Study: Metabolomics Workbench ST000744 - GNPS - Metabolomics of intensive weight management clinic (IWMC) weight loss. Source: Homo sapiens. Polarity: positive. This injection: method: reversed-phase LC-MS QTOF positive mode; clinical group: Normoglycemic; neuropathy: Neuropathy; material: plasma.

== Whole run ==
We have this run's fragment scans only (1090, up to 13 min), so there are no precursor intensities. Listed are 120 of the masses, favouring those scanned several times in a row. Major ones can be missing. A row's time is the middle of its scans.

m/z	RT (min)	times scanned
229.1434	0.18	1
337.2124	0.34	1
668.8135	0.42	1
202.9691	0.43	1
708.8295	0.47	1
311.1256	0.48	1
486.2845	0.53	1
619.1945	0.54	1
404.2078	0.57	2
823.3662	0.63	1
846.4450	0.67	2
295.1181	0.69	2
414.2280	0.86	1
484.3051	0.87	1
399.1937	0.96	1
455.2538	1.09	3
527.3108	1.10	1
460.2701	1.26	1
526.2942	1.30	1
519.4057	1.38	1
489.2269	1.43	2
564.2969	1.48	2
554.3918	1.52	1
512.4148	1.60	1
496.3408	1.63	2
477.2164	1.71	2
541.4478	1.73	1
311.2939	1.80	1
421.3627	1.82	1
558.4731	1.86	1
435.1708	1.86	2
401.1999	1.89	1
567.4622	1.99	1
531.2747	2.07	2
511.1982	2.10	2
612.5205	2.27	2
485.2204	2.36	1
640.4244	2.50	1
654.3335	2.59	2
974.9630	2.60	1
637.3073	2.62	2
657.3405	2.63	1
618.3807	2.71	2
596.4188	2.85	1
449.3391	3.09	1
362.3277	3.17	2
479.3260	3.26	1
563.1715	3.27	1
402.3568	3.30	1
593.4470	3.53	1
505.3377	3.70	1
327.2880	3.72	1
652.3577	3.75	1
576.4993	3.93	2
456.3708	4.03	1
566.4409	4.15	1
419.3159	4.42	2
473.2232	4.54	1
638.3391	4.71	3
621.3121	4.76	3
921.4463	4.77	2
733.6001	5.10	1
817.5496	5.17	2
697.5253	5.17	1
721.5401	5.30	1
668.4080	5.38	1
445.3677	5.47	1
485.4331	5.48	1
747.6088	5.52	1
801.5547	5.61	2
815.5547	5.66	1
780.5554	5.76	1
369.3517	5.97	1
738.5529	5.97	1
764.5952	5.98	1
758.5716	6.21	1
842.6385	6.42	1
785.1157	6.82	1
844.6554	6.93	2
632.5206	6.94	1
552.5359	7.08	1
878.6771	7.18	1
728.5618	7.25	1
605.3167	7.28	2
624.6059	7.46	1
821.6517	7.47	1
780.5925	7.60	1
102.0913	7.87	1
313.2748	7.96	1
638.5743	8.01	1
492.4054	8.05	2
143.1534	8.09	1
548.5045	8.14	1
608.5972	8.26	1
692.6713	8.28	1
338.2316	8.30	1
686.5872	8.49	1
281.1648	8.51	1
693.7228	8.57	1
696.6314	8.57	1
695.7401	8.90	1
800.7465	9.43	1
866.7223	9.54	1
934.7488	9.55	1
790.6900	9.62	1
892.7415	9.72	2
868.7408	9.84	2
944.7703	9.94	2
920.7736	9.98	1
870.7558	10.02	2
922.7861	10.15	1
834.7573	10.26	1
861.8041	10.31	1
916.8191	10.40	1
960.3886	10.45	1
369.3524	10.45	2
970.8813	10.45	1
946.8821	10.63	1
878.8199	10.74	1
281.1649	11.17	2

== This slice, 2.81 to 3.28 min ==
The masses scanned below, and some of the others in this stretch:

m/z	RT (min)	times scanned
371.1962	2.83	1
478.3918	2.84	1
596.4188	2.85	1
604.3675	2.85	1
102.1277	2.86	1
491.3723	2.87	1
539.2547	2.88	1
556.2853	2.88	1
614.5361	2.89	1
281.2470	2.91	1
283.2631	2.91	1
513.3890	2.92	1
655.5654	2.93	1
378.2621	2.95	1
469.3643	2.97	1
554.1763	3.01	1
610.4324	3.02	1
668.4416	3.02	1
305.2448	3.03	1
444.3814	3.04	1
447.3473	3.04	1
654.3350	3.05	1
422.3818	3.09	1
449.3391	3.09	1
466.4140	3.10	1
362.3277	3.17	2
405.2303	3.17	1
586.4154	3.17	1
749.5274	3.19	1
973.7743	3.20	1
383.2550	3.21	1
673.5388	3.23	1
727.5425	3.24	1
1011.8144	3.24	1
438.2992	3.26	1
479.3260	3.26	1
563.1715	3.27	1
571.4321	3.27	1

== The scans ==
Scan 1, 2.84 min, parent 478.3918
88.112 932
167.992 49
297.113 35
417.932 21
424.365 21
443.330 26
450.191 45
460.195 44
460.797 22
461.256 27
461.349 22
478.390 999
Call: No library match. Formula candidates: C29H52NO4+, score 0.31. Small ions: 88.112 C5H14N+.

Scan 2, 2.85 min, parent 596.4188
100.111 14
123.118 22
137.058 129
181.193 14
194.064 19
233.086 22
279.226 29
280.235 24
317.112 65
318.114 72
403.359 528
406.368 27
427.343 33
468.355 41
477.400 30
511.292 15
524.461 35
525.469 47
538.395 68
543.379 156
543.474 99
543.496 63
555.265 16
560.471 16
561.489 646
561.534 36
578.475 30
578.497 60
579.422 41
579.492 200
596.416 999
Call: Ion formula probably C33H58NO8+. A better scan would help confirm this.

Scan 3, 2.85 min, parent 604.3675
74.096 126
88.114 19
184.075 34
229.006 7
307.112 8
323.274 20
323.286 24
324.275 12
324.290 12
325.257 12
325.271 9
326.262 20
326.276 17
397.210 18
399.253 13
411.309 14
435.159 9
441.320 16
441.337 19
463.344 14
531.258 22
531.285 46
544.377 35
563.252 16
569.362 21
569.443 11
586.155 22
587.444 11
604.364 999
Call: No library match. No confident formula. Precursor loses C2H8NO4P to 463.344. Small ions: 74.096 C4H12N+.

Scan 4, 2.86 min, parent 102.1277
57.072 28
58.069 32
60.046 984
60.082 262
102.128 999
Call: Ion formula probably C6H16N+.

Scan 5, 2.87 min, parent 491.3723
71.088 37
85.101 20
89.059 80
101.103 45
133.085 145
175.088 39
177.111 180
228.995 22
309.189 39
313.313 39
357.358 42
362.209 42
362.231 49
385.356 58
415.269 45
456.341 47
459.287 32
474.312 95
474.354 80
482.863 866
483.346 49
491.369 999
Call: Ion formula probably C28H52NaO5+. The call may need more than this one scan.

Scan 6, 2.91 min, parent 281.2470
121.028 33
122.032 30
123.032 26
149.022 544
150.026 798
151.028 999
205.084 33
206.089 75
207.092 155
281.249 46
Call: Ion formula probably C18H33O2+. The call may need more than this one scan. Much of the strong signal is not assigned to this ion.

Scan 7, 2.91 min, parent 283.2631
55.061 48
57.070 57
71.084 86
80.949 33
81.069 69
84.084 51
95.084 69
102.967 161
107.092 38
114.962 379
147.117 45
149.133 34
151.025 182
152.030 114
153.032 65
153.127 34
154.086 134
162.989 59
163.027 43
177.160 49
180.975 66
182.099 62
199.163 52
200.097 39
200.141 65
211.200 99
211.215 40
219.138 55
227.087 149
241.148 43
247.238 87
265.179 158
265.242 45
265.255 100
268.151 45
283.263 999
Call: Ion formula probably C18H35O2+.

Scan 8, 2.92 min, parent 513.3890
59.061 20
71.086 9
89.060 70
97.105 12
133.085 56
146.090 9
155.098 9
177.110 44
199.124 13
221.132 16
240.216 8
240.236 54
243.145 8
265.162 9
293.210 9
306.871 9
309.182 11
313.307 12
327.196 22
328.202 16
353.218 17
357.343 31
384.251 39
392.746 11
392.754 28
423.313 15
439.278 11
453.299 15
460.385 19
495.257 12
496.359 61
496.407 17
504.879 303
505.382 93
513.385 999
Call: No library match. No confident formula. Precursor loses NH3 to 496.359. Small ions: 89.060 C4H9O2+, 59.061 C2H7N2+. Often a marker: 89.060 (polyethylene glycol unit); isomers are possible.

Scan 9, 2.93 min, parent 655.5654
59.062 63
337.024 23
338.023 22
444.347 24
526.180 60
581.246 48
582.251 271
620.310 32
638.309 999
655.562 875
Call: Ion formula probably C38H75N2O6+. Another ion of the same compound would help confirm this.

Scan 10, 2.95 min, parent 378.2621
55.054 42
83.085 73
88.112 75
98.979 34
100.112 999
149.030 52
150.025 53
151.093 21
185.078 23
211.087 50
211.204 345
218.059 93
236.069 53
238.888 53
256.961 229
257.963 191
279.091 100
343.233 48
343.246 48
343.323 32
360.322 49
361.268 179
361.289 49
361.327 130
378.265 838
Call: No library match. Formula candidates: C22H36NO4+, score 0.09. Small ions: 100.112 C6H14N+, 88.112 C5H14N+, 83.085 C6H11+.

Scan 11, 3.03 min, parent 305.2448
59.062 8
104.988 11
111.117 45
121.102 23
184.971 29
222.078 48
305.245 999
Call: Composition C18H34NaO2+; not identified further. Another ion of the same compound would help confirm this.

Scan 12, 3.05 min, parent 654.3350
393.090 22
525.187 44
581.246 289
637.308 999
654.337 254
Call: [M+NH4]+ of C33H50O8P2; best candidate, uncertain: CC(C)(C)c1ccc(OP2(=O)OCC3(CO2)COP(=O)(Oc2ccc(C(C)(C)C)cc2C(C)(C)C)OC3)c(C(C)(C)C)c1. (p = 0.63).
Peak assignments: 654.337 C33H54NO8P2+ precursor; 637.308 C33H51O8P2+ (loss of NH3)
Possible structures for C33H50O8P2 [M+NH4]+ (probability): CC(C)(C)c1ccc(OP2(=O)OCC3(CO2)COP(=O)(Oc2ccc(C(C)(C)C)cc2C(C)(C)C)OC3)c(C(C)(C)C)c1: 0.63; something else: 0.37

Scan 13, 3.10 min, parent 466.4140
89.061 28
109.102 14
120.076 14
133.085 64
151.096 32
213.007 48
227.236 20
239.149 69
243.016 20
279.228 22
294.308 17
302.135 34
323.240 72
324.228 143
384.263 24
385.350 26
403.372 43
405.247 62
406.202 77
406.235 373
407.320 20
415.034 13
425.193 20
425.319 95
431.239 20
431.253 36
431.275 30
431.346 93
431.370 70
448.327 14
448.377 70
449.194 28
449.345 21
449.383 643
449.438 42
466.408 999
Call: Likely formula C25H52O6 ([M+NH4]+, ion C25H56NO6+). A better scan would help confirm this. (p = 0.70).
Peak assignments: 466.408 C25H56NO6+ precursor; 449.383 C25H53O6+ (loss of NH3); 431.370 C25H51O5+ (loss of H2O + NH3); 323.240 C16H35O6+; 239.149 C10H23O6+; 151.096 C6H15O4+
Possible structures for C25H52O6 [M+NH4]+ (probability): CCCCCCCCCCCCCCCOCCOCCOCCOCCOCCO: 0.37; something else: 0.63

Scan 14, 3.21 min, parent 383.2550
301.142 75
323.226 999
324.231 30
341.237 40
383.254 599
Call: Ion formula probably C20H40KO4+. Another ion of the same compound would help confirm this.

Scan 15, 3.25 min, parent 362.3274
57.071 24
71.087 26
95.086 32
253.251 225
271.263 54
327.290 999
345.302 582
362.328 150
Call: Probably MG 17:0, C20H40O4, as [M+NH4]+. (p = 0.83).
Peak assignments: 362.328 C20H44NO4+ precursor; 327.290 C20H39O3+ (loss of H2O + NH3); 271.263 C17H35O2+ (loss of C3H9NO2); 253.251 C17H33O+

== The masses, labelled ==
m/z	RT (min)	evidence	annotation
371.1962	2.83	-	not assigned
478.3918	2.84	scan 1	not assigned
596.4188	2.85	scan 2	tentatively C33H58NO8+
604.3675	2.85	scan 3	not assigned
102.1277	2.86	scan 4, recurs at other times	tentatively C6H16N+ (perhaps background, or a peak's tail)
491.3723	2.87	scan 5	tentatively C28H52NaO5+
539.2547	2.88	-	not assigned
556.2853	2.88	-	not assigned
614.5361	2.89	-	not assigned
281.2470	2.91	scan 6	tentatively C18H33O2+ (the spectrum may be mixed)
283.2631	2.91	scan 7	tentatively C18H35O2+
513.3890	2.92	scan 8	not assigned
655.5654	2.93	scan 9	tentatively C38H75N2O6+
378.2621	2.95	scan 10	not assigned
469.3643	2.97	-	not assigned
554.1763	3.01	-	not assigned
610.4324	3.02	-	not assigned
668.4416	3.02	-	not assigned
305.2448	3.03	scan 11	probably C18H34NaO2+
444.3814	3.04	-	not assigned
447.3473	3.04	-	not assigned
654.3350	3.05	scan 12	tentatively CC(C)(C)c1ccc(OP2(=O)OCC3(CO2)COP(=O)(Oc2ccc(C(C)(C)C)cc2C(C)(C)C)OC3)c(C(C)(C)C)c1, C33H50O8P2 [M+NH4]+, usually a lab contaminant
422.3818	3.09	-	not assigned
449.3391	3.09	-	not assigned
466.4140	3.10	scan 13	probably C25H52O6 [M+NH4]+
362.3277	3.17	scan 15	likely MG 17:0, C20H40O4 [M+NH4]+
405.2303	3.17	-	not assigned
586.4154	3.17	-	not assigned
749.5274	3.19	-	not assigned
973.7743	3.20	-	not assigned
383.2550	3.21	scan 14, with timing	probably [M+K]+ of the molecule that gives 362.3277 (likely MG 17:0)
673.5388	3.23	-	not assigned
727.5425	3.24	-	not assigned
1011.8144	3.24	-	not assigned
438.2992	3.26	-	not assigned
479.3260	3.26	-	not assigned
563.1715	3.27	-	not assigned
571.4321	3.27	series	likely an ethoxylated polymer, one of a series 44.026 Da apart in neutral mass

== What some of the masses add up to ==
- At 3.17 min, 2 masses probably come from one molecule, likely MG 17:0 (C20H40O4): 362.3277 [M+NH4]+ and 383.2550 [M+K]+.